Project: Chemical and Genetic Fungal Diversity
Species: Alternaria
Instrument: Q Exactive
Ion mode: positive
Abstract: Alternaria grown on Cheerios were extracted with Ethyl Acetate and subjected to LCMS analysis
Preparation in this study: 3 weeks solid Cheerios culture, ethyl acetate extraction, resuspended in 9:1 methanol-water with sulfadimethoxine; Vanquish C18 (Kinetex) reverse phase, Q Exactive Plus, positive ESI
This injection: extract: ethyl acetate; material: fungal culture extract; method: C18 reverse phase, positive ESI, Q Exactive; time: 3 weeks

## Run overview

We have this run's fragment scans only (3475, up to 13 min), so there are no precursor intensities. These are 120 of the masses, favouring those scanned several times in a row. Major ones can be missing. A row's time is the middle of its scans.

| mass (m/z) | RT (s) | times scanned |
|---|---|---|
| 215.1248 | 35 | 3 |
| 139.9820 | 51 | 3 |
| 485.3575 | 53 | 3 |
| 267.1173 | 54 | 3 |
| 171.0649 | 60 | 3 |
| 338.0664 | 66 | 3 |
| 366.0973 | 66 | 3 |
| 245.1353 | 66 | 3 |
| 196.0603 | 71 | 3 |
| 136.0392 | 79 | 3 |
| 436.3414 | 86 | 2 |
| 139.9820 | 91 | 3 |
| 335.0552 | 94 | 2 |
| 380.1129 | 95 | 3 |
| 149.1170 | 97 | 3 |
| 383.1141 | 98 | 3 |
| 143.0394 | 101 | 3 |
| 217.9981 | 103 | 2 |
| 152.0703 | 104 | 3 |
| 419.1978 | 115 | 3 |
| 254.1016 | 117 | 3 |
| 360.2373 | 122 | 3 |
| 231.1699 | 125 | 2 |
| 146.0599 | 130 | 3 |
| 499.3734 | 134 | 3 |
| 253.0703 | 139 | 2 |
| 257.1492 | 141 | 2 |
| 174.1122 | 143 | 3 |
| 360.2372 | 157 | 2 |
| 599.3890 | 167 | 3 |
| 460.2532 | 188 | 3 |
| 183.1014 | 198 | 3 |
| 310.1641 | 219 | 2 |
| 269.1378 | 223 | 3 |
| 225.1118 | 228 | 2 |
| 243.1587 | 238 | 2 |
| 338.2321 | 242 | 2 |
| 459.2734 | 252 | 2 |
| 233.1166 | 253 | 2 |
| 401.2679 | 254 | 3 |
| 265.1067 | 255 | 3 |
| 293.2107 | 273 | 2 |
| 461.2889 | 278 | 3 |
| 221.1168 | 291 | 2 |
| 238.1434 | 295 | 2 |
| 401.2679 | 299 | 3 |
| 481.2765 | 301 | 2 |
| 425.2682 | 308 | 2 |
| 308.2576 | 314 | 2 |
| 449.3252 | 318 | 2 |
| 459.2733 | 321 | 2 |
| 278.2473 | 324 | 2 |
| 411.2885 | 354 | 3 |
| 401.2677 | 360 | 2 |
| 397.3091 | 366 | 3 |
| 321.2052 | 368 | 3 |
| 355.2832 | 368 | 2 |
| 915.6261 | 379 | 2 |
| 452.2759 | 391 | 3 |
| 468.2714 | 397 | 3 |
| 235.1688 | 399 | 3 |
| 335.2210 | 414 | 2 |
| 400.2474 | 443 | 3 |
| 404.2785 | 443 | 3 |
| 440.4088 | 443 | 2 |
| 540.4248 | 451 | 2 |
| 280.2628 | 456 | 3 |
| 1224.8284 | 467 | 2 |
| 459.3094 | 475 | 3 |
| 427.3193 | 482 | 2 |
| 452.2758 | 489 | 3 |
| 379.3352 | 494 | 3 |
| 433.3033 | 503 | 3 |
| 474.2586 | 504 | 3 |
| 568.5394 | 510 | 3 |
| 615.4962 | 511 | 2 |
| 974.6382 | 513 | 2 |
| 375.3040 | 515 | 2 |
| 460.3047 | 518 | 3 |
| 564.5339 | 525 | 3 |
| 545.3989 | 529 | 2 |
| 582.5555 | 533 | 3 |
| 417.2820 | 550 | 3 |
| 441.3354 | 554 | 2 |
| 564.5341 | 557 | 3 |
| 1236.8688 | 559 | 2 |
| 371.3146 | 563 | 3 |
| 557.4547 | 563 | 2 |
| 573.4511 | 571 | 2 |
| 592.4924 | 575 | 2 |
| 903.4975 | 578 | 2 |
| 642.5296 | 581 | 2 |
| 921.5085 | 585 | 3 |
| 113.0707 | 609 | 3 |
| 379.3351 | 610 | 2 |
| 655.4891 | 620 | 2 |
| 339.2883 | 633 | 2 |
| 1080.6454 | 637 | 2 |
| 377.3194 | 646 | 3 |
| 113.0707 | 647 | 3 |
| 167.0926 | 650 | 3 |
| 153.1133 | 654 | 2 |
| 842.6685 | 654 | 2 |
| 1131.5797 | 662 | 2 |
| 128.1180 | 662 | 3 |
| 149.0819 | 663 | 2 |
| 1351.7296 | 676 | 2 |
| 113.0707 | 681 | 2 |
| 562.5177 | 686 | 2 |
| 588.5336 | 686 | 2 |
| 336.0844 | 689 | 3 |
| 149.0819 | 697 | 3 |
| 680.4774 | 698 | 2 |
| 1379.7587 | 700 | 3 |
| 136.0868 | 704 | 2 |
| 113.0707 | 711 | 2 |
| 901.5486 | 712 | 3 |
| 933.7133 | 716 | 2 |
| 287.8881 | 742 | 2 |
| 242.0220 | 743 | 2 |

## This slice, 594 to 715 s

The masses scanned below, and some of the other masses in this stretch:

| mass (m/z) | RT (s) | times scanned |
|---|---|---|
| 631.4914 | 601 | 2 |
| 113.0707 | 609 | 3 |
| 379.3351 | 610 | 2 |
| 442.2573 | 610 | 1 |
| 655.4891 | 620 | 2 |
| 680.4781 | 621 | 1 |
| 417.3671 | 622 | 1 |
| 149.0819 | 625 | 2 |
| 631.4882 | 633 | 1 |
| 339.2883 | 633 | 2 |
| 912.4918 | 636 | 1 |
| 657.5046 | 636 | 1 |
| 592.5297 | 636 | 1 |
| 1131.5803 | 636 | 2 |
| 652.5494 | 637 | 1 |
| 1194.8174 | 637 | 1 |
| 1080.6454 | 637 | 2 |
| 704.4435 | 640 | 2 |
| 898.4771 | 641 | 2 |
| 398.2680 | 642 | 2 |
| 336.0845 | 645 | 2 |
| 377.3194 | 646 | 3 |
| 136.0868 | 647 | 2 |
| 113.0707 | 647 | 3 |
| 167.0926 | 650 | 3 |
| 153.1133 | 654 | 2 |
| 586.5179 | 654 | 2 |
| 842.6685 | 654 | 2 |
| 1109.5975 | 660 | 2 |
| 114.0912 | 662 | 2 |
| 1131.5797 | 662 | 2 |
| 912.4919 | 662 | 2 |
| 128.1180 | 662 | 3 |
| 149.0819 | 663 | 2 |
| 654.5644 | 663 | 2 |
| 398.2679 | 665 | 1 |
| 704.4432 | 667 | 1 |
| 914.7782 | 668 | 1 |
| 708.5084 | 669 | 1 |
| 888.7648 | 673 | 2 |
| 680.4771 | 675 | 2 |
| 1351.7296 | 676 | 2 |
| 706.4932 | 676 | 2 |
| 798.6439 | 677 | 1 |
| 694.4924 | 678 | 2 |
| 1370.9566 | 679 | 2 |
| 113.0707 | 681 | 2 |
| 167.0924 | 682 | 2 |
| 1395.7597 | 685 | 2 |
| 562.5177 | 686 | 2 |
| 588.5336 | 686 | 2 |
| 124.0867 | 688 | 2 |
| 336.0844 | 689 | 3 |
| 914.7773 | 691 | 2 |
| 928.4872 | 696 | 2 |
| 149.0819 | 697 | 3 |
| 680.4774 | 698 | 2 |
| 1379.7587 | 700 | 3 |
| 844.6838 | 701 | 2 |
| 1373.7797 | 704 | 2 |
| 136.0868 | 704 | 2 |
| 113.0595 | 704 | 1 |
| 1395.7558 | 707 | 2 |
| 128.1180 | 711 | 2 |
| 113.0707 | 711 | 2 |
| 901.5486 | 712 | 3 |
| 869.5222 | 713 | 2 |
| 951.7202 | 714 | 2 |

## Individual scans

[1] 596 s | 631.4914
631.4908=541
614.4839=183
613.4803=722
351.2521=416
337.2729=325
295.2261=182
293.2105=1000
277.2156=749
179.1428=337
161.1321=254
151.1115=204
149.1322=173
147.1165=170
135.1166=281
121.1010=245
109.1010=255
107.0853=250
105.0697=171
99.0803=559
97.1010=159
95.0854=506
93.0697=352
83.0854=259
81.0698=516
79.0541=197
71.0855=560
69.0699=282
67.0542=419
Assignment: The ion is C39H67O6+.
Annotated peaks:
  m/z 67.0542 C5H7+
  m/z 69.0699 C5H9+
  m/z 71.0855 C5H11+
  m/z 79.0541 C6H7+
  m/z 81.0698 C6H9+
  m/z 83.0854 C6H11+
  m/z 93.0697 C7H9+
  m/z 95.0854 C7H11+
  m/z 97.1010 C7H13+
  m/z 99.0803 C6H11O+
  m/z 105.0697 C8H9+
  m/z 107.0853 C8H11+
  m/z 109.1010 C8H13+
  m/z 135.1166 C10H15+
  m/z 147.1165 C11H15+
  m/z 149.1322 C11H17+
  m/z 151.1115 C10H15O+
  m/z 161.1321 C12H17+
  m/z 179.1428 C12H19O+
  m/z 277.2156 C18H29O2+
  m/z 293.2105 C18H29O3+
  m/z 295.2261 C18H31O3+
  m/z 337.2729 C21H37O3+
  m/z 351.2521 C21H35O4+
  m/z 613.4803 C39H65O5+ (H2O lost)
  m/z 631.4908 C39H67O6+ precursor

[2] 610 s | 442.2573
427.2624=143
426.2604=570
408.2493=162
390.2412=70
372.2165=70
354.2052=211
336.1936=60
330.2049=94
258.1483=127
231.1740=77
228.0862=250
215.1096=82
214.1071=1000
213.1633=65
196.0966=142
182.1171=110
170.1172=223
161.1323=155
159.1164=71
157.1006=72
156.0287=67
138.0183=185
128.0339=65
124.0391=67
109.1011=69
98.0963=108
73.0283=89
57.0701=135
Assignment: Best ion formula, uncertain: C26H36NO5+. Another ion of the same compound would help confirm this.
Annotated peaks:
  m/z 57.0701 C4H9+
  m/z 73.0283 C3H5O2+
  m/z 98.0963 C6H12N+
  m/z 109.1011 C8H13+
  m/z 124.0391 C6H6NO2+
  m/z 128.0339 C5H6NO3+
  m/z 138.0183 C6H4NO3+
  m/z 156.0287 C6H6NO4+
  m/z 157.1006 C12H13+
  m/z 159.1164 C12H15+
  m/z 161.1323 C12H17+
  m/z 170.1172 C9H16NO2+
  m/z 182.1171 C10H16NO2+
  m/z 196.0966 C10H14NO3+
  m/z 213.1633 C16H21+
  m/z 214.1071 C10H16NO4+
  m/z 228.0862 C10H14NO5+
  m/z 231.1740 C16H23O+
  m/z 258.1483 C16H20NO2+ (C10H16O3 lost)
  m/z 330.2049 C20H28NO3+ (C6H8O2 lost)
  m/z 354.2052 C22H28NO3+ (C4H8O2 lost)
  m/z 372.2165 C22H30NO4+ (C4H6O lost)

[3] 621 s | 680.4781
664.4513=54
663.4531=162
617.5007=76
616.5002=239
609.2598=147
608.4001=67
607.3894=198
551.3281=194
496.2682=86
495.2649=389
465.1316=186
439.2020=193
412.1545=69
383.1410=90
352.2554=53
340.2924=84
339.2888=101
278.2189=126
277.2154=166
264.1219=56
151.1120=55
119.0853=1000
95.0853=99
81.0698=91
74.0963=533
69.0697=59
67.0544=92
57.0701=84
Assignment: The ion is C42H67NO4P+. Another ion of the same compound would help confirm this.
Annotated peaks:
  m/z 57.0701 C4H9+
  m/z 67.0544 C5H7+
  m/z 69.0697 C5H9+
  m/z 81.0698 C6H9+
  m/z 95.0853 C7H11+
  m/z 119.0853 C9H11+
  m/z 151.1120 C10H15O+
  m/z 383.1410 C22H24O4P+
  m/z 439.2020 C26H32O4P+
  m/z 495.2649 C30H40O4P+ (C12H27N lost)
  m/z 551.3281 C34H48O4P+ (C8H19N lost)
  m/z 607.3894 C38H56O4P+ (C4H11N lost)
  m/z 663.4531 C42H64O4P+ (NH3 lost)

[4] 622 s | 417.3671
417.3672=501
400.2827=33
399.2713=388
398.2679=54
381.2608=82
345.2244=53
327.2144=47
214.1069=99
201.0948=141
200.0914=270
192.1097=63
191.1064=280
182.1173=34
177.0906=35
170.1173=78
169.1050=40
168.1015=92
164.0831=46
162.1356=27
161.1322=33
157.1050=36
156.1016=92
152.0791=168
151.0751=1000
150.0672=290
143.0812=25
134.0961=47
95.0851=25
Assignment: Small ions: 170.1173 C9H16NO2+, 156.1016 C8H14NO2+.

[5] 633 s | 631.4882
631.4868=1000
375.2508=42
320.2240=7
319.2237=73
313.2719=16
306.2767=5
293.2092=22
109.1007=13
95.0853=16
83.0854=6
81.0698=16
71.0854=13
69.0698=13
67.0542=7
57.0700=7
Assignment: Best ion formula, uncertain: C37H68NaO6+.
Annotated peaks:
  m/z 57.0700 C4H9+
  m/z 67.0542 C5H7+
  m/z 69.0698 C5H9+
  m/z 71.0854 C5H11+
  m/z 81.0698 C6H9+
  m/z 83.0854 C6H11+
  m/z 95.0853 C7H11+
  m/z 109.1007 C8H13+
  m/z 293.2092 C16H30NaO3+
  m/z 319.2237 C18H32NaO3+
  m/z 375.2508 C21H36NaO4+
  m/z 631.4868 C37H68NaO6+ precursor

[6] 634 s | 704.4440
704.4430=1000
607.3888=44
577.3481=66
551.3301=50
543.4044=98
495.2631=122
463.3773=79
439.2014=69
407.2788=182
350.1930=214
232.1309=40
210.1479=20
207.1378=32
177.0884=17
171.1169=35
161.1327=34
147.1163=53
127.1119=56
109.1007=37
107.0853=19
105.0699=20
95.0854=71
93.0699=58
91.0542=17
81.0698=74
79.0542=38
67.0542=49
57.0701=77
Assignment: Likely formula C36H63N3O9 ([M+Na]+, ion C36H63N3NaO9+).
Annotated peaks:
  m/z 57.0701 C4H9+
  m/z 67.0542 C5H7+
  m/z 79.0542 C6H7+
  m/z 81.0698 C6H9+
  m/z 91.0542 C7H7+
  m/z 93.0699 C7H9+
  m/z 95.0854 C7H11+
  m/z 105.0699 C8H9+
  m/z 107.0853 C8H11+
  m/z 109.1007 C8H13+
  m/z 127.1119 C8H15O+
  m/z 147.1163 C11H15+
  m/z 161.1327 C12H17+
  m/z 171.1169 C13H15+
  m/z 177.0884 C9H14NaO2+
  m/z 207.1378 C13H19O2+
  m/z 210.1479 C12H20NO2+
  m/z 232.1309 C12H19NNaO2+
  m/z 350.1930 C17H29NNaO5+
  m/z 407.2788 C24H39O5+
  m/z 463.3773 C29H51O4+
  m/z 543.4044 C34H55O5+ (C2H8N3NaO4 lost)
  m/z 704.4430 C36H63N3NaO9+ precursor
Structure candidates for C36H63N3O9 [M+Na]+, most likely first:
  Enniatin A, CCC(C)C1C(=O)OC(C(C)C)C(=O)N(C)C(C(C)CC)C(=O)OC(C(C)C)C(=O)N(C)C(C(C)CC)C(=O)OC(C(C)C)C(=O)N1C (7%)
  Enniatin C, CC(C)CC1C(=O)OC(C(C)C)C(=O)N(C)C(CC(C)C)C(=O)OC(C(C)C)C(=O)N(C)C(CC(C)C)C(=O)OC(C(C)C)C(=O)N1C (4%)
  something else (89%)

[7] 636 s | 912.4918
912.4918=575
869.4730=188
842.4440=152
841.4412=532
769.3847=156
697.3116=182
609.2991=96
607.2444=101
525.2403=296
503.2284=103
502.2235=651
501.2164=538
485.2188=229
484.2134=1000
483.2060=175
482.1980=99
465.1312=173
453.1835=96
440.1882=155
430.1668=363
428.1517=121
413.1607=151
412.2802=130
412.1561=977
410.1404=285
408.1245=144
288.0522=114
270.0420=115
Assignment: No confident match or formula.

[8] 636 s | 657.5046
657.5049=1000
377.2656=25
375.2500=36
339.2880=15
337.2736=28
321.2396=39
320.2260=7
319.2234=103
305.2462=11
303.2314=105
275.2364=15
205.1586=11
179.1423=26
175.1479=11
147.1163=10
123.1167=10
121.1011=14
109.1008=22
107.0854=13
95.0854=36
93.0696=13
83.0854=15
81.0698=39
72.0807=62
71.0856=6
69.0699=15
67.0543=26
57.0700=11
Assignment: Best ion formula, uncertain: C39H70NaO6+.
Annotated peaks:
  m/z 57.0700 C4H9+
  m/z 67.0543 C5H7+
  m/z 69.0699 C5H9+
  m/z 71.0856 C5H11+
  m/z 81.0698 C6H9+
  m/z 83.0854 C6H11+
  m/z 93.0696 C7H9+
  m/z 95.0854 C7H11+
  m/z 107.0854 C8H11+
  m/z 109.1008 C8H13+
  m/z 123.1167 C9H15+
  m/z 147.1163 C11H15+
  m/z 175.1479 C13H19+
  m/z 179.1423 C12H19O+
  m/z 205.1586 C14H21O+
  m/z 275.2364 C19H31O+
  m/z 303.2314 C20H31O2+
  m/z 305.2462 C20H33O2+
  m/z 319.2234 C18H32NaO3+
  m/z 321.2396 C18H34NaO3+
  m/z 337.2736 C21H37O3+
  m/z 339.2880 C21H39O3+
  m/z 375.2500 C21H36NaO4+
  m/z 377.2656 C21H38NaO4+
  m/z 657.5049 C39H70NaO6+ precursor

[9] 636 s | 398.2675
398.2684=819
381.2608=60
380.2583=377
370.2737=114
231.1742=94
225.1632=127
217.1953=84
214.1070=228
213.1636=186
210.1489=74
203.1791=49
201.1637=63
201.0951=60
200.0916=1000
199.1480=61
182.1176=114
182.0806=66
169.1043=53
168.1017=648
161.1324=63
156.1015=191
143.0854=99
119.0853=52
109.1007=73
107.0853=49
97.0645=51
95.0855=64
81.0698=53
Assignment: Best ion formula, uncertain: C25H36NO3+.
Annotated peaks:
  m/z 81.0698 C6H9+
  m/z 95.0855 C7H11+
  m/z 97.0645 C6H9O+
  m/z 107.0853 C8H11+
  m/z 109.1007 C8H13+
  m/z 119.0853 C9H11+
  m/z 143.0854 C11H11+
  m/z 156.1015 C8H14NO2+
  m/z 161.1324 C12H17+
  m/z 168.1017 C9H14NO2+
  m/z 182.0806 C9H12NO3+
  m/z 182.1176 C10H16NO2+
  m/z 199.1480 C15H19+ (C10H17NO3 lost)
  m/z 201.1637 C15H21+ (C10H15NO3 lost)
  m/z 203.1791 C15H23+ (C10H13NO3 lost)
  m/z 210.1489 C12H20NO2+ (C13H16O lost)
  m/z 213.1636 C16H21+ (C9H15NO3 lost)
  m/z 217.1953 C16H25+ (C9H11NO3 lost)
  m/z 225.1632 C17H21+ (C8H15NO3 lost)
  m/z 231.1742 C16H23O+ (C9H13NO2 lost)
  m/z 370.2737 C24H36NO2+ (CO lost)
  m/z 380.2583 C25H34NO2+ (H2O lost)
  m/z 398.2684 C25H36NO3+ precursor
Structure candidates, most likely first:
  CC1CC(C)C2C(C=CC(C3(C)OC3C)C2C(=O)C2=C(O)C(C(C)C)N(C)C2=O)C1 as [M+H-H2O]+ (14%)
  CC=C(C)C1C(C)=CC2C=CCC(C)C2C1C(O)=C1C(=O)C(C(C)C)N(C)C1=O as [M+H]+ (in silico) (4%)
  something else (82%)

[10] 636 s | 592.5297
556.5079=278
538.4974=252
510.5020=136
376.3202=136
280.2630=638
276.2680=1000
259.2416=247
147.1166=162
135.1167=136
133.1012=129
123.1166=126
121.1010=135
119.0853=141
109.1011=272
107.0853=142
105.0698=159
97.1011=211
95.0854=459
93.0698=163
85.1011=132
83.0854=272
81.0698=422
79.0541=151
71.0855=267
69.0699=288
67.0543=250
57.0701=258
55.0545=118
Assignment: Best ion formula, uncertain: C37H70NO4+.
Annotated peaks:
  m/z 55.0545 C4H7+
  m/z 57.0701 C4H9+
  m/z 67.0543 C5H7+
  m/z 69.0699 C5H9+
  m/z 71.0855 C5H11+
  m/z 79.0541 C6H7+
  m/z 81.0698 C6H9+
  m/z 83.0854 C6H11+
  m/z 85.1011 C6H13+
  m/z 93.0698 C7H9+
  m/z 95.0854 C7H11+
  m/z 97.1011 C7H13+
  m/z 105.0698 C8H9+
  m/z 107.0853 C8H11+
  m/z 109.1011 C8H13+
  m/z 119.0853 C9H11+
  m/z 123.1166 C9H15+
  m/z 133.1012 C10H13+
  m/z 135.1167 C10H15+
  m/z 147.1166 C11H15+
  m/z 259.2416 C19H31+
  m/z 276.2680 C19H34N+
  m/z 280.2630 C18H34NO+
  m/z 376.3202 C24H42NO2+
  m/z 510.5020 C36H64N+
  m/z 538.4974 C37H64NO+ (3 H2O lost)
  m/z 556.5079 C37H66NO2+ (2 H2O lost)

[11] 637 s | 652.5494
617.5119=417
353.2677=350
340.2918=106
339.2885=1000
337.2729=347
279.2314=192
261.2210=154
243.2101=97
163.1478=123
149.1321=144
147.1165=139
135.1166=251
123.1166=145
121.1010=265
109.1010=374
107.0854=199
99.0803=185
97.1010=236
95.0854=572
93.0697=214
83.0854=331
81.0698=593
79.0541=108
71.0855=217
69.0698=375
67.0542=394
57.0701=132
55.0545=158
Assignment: Best ion formula, uncertain: C39H74NO6+.
Annotated peaks:
  m/z 55.0545 C4H7+
  m/z 57.0701 C4H9+
  m/z 67.0542 C5H7+
  m/z 69.0698 C5H9+
  m/z 71.0855 C5H11+
  m/z 79.0541 C6H7+
  m/z 81.0698 C6H9+
  m/z 83.0854 C6H11+
  m/z 93.0697 C7H9+
  m/z 95.0854 C7H11+
  m/z 97.1010 C7H13+
  m/z 99.0803 C6H11O+
  m/z 107.0854 C8H11+
  m/z 109.1010 C8H13+
  m/z 123.1166 C9H15+
  m/z 135.1166 C10H15+
  m/z 147.1165 C11H15+
  m/z 149.1321 C11H17+
  m/z 163.1478 C12H19+
  m/z 243.2101 C18H27+
  m/z 261.2210 C18H29O+
  m/z 279.2314 C18H31O2+
  m/z 337.2729 C21H37O3+
  m/z 339.2885 C21H39O3+
  m/z 353.2677 C21H37O4+
  m/z 617.5119 C39H69O5+ (H2O + NH3 lost)

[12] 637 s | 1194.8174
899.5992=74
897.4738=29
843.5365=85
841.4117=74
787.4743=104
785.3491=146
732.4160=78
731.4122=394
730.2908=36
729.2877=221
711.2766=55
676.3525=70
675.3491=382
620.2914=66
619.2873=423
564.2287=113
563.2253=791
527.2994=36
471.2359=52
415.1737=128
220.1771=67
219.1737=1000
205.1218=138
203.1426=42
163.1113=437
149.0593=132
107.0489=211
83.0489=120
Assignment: Likely Antioxidant 1010, CC(C)(C)c1cc(CCC(=O)OCC(COC(=O)CCc2cc(C(C)(C)C)c(O)c(C(C)(C)C)c2)(COC(=O)CCc2cc(C(C)(C)C)c(O)c(C(C)(C)C)c2)COC(=O)CCc2cc(C(C)(C)C)c(O)c(C(C)(C)C)c2)cc(C(C)(C)C)c1O (C73H108O12, [M+NH4]+).
Annotated peaks:
  m/z 83.0489 C5H7O+
  m/z 107.0489 C7H7O+ hydroxybenzyl
  m/z 149.0593 C9H9O2+
  m/z 163.1113 C11H15O+
  m/z 203.1426 C14H19O+
  m/z 205.1218 C13H17O2+
  m/z 219.1737 C15H23O+ (*Cc1cc(C(C)(C)C)c(O)c(C(C)(C)C)c1)
  m/z 415.1737 C23H27O7+
  m/z 471.2359 C27H35O7+
  m/z 675.3491 C40H51O9+
  m/z 729.2877 C41H45O12+
  m/z 731.4122 C44H59O9+
  m/z 785.3491 C45H53O12+
  m/z 787.4743 C48H67O9+
  m/z 841.4117 C49H61O12+
  m/z 843.5365 C52H75O9+
  m/z 899.5992 C56H83O9+
Structure candidates for C73H108O12 [M+NH4]+, most likely first:
  Antioxidant 1010, CC(C)(C)c1cc(CCC(=O)OCC(COC(=O)CCc2cc(C(C)(C)C)c(O)c(C(C)(C)C)c2)(COC(=O)CCc2cc(C(C)(C)C)c(O)c(C(C)(C)C)c2)COC(=O)CCc2cc(C(C)(C)C)c(O)c(C(C)(C)C)c2)cc(C(C)(C)C)c1O (85%)
  something else (15%)

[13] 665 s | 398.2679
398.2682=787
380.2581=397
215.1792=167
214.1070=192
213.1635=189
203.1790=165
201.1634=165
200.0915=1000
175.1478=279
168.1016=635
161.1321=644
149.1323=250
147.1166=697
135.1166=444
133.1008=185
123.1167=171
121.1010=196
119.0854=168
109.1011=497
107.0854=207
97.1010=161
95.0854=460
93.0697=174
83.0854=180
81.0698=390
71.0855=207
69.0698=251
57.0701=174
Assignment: Best ion formula, uncertain: C25H36NO3+.
Annotated peaks:
  m/z 57.0701 C4H9+
  m/z 69.0698 C5H9+
  m/z 71.0855 C5H11+
  m/z 81.0698 C6H9+
  m/z 83.0854 C6H11+
  m/z 93.0697 C7H9+
  m/z 95.0854 C7H11+
  m/z 97.1010 C7H13+
  m/z 107.0854 C8H11+
  m/z 109.1011 C8H13+
  m/z 119.0854 C9H11+
  m/z 123.1167 C9H15+
  m/z 133.1008 C10H13+
  m/z 135.1166 C10H15+
  m/z 147.1166 C11H15+
  m/z 149.1323 C11H17+
  m/z 161.1321 C12H17+
  m/z 168.1016 C9H14NO2+
  m/z 175.1478 C13H19+
  m/z 201.1634 C15H21+ (C10H15NO3 lost)
  m/z 203.1790 C15H23+ (C10H13NO3 lost)
  m/z 213.1635 C16H21+ (C9H15NO3 lost)
  m/z 215.1792 C16H23+ (C9H13NO3 lost)
  m/z 380.2581 C25H34NO2+ (H2O lost)
  m/z 398.2682 C25H36NO3+ precursor

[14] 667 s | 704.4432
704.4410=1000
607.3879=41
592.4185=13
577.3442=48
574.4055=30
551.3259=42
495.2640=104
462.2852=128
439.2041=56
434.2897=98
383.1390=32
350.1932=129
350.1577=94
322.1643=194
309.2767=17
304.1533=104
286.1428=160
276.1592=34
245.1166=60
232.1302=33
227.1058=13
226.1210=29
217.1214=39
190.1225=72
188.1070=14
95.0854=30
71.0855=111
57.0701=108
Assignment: [M+Na]+ of C36H63N3O9; a weak lead is Enniatin A, CCC(C)C1C(=O)OC(C(C)C)C(=O)N(C)C(C(C)CC)C(=O)OC(C(C)C)C(=O)N(C)C(C(C)CC)C(=O)OC(C(C)C)C(=O)N1C or something close to it. A better scan would help confirm this.
Annotated peaks:
  m/z 57.0701 C4H9+
  m/z 71.0855 C5H11+
  m/z 95.0854 C7H11+
  m/z 188.1070 C12H14NO+
  m/z 190.1225 C12H16NO+
  m/z 217.1214 C14H17O2+
  m/z 227.1058 C15H15O2+
  m/z 232.1302 C12H19NNaO2+
  m/z 245.1166 C15H17O3+
  m/z 276.1592 C16H22NO3+
  m/z 286.1428 C17H20NO3+
  m/z 304.1533 C17H22NO4+
  m/z 309.2767 C18H38NaO2+
  m/z 322.1643 C17H24NO5+
  m/z 350.1577 C16H25NNaO6+
  m/z 350.1932 C17H29NNaO5+
  m/z 434.2897 C25H40NO5+
  m/z 439.2041 C19H32N2NaO8+
  m/z 462.2852 C26H40NO6+
  m/z 577.3442 C29H50N2NaO8+ (C7H13NO lost)
  m/z 704.4410 C36H63N3NaO9+ precursor

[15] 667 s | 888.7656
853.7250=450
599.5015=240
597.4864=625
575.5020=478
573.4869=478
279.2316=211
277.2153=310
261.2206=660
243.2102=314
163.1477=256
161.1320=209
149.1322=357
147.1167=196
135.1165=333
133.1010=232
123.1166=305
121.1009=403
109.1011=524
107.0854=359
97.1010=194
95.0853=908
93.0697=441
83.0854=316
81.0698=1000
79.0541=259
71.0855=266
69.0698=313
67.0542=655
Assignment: Best ion formula, uncertain: C55H102NO7+.
Annotated peaks:
  m/z 67.0542 C5H7+
  m/z 69.0698 C5H9+
  m/z 71.0855 C5H11+
  m/z 79.0541 C6H7+
  m/z 81.0698 C6H9+
  m/z 83.0854 C6H11+
  m/z 93.0697 C7H9+
  m/z 95.0853 C7H11+
  m/z 97.1010 C7H13+
  m/z 107.0854 C8H11+
  m/z 109.1011 C8H13+
  m/z 123.1166 C9H15+
  m/z 133.1010 C10H13+
  m/z 135.1165 C10H15+
  m/z 147.1167 C11H15+
  m/z 149.1322 C11H17+
  m/z 161.1320 C12H17+
  m/z 163.1477 C12H19+
  m/z 243.2102 C18H27+
  m/z 261.2206 C18H29O+
  m/z 277.2153 C18H29O2+
  m/z 279.2316 C18H31O2+
  m/z 573.4869 C37H65O4+
  m/z 575.5020 C37H67O4+
  m/z 599.5015 C39H67O4+
  m/z 853.7250 C55H97O6+ (H2O + NH3 lost)

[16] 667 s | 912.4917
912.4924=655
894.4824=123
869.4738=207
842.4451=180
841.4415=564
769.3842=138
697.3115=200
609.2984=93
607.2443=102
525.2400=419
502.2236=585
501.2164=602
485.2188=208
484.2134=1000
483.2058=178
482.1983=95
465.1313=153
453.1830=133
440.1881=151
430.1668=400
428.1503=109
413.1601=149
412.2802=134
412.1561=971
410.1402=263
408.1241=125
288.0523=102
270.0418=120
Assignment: Losses from the precursor: H2O to 894.4824.

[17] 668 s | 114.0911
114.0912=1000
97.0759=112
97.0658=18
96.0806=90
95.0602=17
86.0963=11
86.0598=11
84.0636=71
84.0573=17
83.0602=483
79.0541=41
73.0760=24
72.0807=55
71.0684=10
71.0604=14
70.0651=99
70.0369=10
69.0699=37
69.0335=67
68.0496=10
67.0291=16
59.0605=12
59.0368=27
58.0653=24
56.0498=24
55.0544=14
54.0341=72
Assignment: Likely formula C6H11NO ([M+H]+, ion C6H12NO+).

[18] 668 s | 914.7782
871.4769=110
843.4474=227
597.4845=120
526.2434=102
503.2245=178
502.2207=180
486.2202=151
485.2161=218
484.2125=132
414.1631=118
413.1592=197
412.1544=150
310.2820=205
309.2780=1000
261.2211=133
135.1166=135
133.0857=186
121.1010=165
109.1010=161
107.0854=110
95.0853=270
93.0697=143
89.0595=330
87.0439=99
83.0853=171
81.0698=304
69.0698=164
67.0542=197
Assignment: Likely formula C57H100O7 ([M+NH4]+, ion C57H104NO7+).
Annotated peaks:
  m/z 67.0542 C5H7+
  m/z 69.0698 C5H9+
  m/z 81.0698 C6H9+
  m/z 83.0853 C6H11+
  m/z 87.0439 C4H7O2+
  m/z 93.0697 C7H9+
  m/z 95.0853 C7H11+
  m/z 107.0854 C8H11+
  m/z 109.1010 C8H13+
  m/z 135.1166 C10H15+
  m/z 261.2211 C18H29O+
  m/z 309.2780 C20H37O2+

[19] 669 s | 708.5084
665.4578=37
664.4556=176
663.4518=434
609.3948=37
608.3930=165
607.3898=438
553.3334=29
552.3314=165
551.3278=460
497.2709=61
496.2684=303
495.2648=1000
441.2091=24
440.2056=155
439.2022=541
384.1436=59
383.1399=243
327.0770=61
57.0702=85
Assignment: Candidate ion formulas, none certain: C46H66N3O3+, score 0.10. Losses from the precursor: C2H7N to 663.4518. Small ions: 57.0702 C4H9+.

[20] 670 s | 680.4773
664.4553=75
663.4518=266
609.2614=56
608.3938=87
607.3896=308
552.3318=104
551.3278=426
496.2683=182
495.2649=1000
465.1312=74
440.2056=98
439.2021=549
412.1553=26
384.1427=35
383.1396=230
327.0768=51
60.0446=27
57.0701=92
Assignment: Likely Tris(2,4-di-tert-butylphenyl)phosphate, CC(C)(C)c1ccc(OP(=O)(Oc2ccc(C(C)(C)C)cc2C(C)(C)C)Oc2ccc(C(C)(C)C)cc2C(C)(C)C)c(C(C)(C)C)c1 (C42H63O4P, [M+NH4]+).
Annotated peaks:
  m/z 57.0701 C4H9+ (*C(C)(C)C)
  m/z 327.0768 C18H16O4P+
  m/z 383.1396 C22H24O4P+
  m/z 439.2021 C26H32O4P+
  m/z 495.2649 C30H40O4P+ (C12H27N lost)
  m/z 551.3278 C34H48O4P+ (C8H19N lost)
  m/z 607.3896 C38H56O4P+ (C4H11N lost)
  m/z 663.4518 C42H64O4P+ (NH3 lost)
Structure candidates for C42H63O4P [M+NH4]+, most likely first:
  Tris(2,4-di-tert-butylphenyl)phosphate, CC(C)(C)c1ccc(OP(=O)(Oc2ccc(C(C)(C)C)cc2C(C)(C)C)Oc2ccc(C(C)(C)C)cc2C(C)(C)C)c(C(C)(C)C)c1 (86%)
  something else (14%)

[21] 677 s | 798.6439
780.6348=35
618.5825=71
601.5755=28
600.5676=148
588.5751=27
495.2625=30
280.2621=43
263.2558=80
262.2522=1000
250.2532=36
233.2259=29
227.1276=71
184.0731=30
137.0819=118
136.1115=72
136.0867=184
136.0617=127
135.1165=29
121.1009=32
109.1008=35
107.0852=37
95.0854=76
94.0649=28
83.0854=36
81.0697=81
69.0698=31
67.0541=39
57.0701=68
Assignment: Likely formula C46H87NO9 ([M+H]+, ion C46H88NO9+).
Annotated peaks:
  m/z 57.0701 C4H9+
  m/z 81.0697 C6H9+
  m/z 95.0854 C7H11+
  m/z 136.1115 C9H14N+
  m/z 227.1276 C12H19O4+
  m/z 262.2522 C18H32N+
  m/z 280.2621 C18H34NO+
  m/z 618.5825 C40H76NO3+ (C6H12O6 lost)

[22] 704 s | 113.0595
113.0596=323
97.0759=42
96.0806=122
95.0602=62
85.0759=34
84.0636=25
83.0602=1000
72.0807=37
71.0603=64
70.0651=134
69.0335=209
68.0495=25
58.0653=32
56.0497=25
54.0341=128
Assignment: Small ions: 83.0602 C4H7N2+, 71.0603 C3H7N2+, 69.0335 C4H5O+, 54.0341 C3H4N+.

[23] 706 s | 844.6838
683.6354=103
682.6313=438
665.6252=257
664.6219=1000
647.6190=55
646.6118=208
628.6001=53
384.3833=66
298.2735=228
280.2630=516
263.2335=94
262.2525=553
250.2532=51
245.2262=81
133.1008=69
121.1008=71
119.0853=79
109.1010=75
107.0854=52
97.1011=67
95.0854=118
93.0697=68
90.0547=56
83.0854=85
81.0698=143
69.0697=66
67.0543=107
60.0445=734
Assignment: A weak lead: HexCer 42:1;O4, C48H93NO10, [M+H]+.
Annotated peaks:
  m/z 60.0445 C2H6NO+
  m/z 67.0543 C5H7+
  m/z 69.0697 C5H9+
  m/z 81.0698 C6H9+
  m/z 83.0854 C6H11+
  m/z 90.0547 C3H8NO2+
  m/z 93.0697 C7H9+
  m/z 95.0854 C7H11+
  m/z 97.1011 C7H13+
  m/z 107.0854 C8H11+
  m/z 109.1010 C8H13+
  m/z 119.0853 C9H11+
  m/z 133.1008 C10H13+
  m/z 245.2262 C18H29+
  m/z 250.2532 C17H32N+
  m/z 262.2525 C18H32N+
  m/z 280.2630 C18H34NO+
  m/z 298.2735 C18H36NO2+
  m/z 384.3833 C24H50NO2+
  m/z 646.6118 C42H80NO3+ (C6H14O7 lost)
  m/z 664.6219 C42H82NO4+ (C6H12O6 lost)
  m/z 682.6313 C42H84NO5+ (C6H10O5 lost)

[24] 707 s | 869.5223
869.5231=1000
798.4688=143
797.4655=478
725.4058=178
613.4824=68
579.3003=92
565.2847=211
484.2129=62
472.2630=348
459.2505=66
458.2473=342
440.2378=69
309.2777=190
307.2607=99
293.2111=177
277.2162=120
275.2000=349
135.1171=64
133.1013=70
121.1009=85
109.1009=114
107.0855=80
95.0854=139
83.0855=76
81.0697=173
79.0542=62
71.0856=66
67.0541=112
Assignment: Small ions: 135.1171 C10H15+, 133.1013 C10H13+, 109.1009 C8H13+, 107.0855 C8H11+, 95.0854 C7H11+, 83.0855 C6H11+, 81.0697 C6H9+, 79.0542 C6H7+, 71.0856 C5H11+, 67.0541 C5H7+.

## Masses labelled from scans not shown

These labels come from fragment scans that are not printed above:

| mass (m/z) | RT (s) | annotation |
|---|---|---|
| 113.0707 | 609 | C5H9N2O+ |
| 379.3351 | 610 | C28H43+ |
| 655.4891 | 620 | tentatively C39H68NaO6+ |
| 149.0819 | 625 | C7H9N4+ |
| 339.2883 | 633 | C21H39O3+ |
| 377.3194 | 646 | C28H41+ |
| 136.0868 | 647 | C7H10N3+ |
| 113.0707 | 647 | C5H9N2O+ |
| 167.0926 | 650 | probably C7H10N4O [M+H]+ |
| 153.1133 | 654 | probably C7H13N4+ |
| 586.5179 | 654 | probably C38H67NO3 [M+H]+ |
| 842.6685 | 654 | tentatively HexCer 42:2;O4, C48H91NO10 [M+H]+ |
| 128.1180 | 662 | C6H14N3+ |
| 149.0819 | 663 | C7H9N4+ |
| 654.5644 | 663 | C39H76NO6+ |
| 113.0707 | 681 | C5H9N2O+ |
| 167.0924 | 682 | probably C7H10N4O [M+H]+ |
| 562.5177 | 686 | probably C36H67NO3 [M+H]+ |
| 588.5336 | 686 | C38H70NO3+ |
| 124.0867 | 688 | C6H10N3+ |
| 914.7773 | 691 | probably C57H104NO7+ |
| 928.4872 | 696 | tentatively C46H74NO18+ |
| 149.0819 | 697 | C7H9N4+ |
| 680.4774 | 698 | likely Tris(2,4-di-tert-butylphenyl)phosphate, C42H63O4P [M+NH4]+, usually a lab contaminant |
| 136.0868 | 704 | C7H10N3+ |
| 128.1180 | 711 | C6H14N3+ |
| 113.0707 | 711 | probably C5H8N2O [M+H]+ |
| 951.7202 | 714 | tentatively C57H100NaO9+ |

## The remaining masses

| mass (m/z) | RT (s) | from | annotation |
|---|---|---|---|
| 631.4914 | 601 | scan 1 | C39H67O6+ |
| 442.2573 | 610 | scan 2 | tentatively C26H36NO5+ |
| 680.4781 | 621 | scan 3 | probably C42H67NO4P+ |
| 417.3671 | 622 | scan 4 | unlabelled |
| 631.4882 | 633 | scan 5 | tentatively C37H68NaO6+ |
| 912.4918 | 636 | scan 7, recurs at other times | unlabelled (perhaps background, or a peak's tail) |
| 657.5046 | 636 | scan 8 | tentatively C39H70NaO6+ |
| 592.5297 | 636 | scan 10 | tentatively C37H70NO4+ |
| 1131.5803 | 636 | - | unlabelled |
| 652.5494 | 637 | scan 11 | tentatively C39H74NO6+ |
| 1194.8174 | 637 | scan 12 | likely Antioxidant 1010, C73H108O12 [M+NH4]+, usually a lab contaminant |
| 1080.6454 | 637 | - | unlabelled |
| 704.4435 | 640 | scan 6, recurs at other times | probably C36H63N3O9 [M+Na]+ (perhaps background, or a peak's tail) |
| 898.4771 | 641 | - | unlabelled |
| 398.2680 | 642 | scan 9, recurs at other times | tentatively C25H36NO3+ (perhaps background, or a peak's tail) |
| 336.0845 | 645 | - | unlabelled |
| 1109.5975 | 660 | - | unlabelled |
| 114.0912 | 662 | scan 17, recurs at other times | probably C6H11NO [M+H]+ (perhaps background, or a peak's tail) |
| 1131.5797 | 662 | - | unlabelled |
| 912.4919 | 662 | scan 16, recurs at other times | unlabelled (perhaps background, or a peak's tail) |
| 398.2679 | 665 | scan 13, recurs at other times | tentatively C25H36NO3+ (perhaps background, or a peak's tail) |
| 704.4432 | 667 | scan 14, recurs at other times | tentatively Enniatin A or an isomer, C36H63N3O9 [M+Na]+ (perhaps background, or a peak's tail) |
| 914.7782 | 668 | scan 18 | probably C57H100O7 [M+NH4]+ |
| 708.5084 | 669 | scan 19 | unlabelled |
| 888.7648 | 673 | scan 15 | tentatively C55H102NO7+ |
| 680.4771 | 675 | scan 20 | likely Tris(2,4-di-tert-butylphenyl)phosphate, C42H63O4P [M+NH4]+, usually a lab contaminant |
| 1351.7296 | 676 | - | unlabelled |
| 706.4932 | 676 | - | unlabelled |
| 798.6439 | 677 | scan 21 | probably C46H87NO9 [M+H]+ |
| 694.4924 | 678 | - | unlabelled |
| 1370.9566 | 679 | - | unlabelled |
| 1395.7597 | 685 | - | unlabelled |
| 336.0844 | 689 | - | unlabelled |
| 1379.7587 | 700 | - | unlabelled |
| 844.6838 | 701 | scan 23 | tentatively HexCer 42:1;O4, C48H93NO10 [M+H]+ |
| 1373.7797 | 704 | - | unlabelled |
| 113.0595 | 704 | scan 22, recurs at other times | unlabelled (perhaps background, or a peak's tail) |
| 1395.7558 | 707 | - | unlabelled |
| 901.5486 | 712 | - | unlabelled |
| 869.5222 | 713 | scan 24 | unlabelled |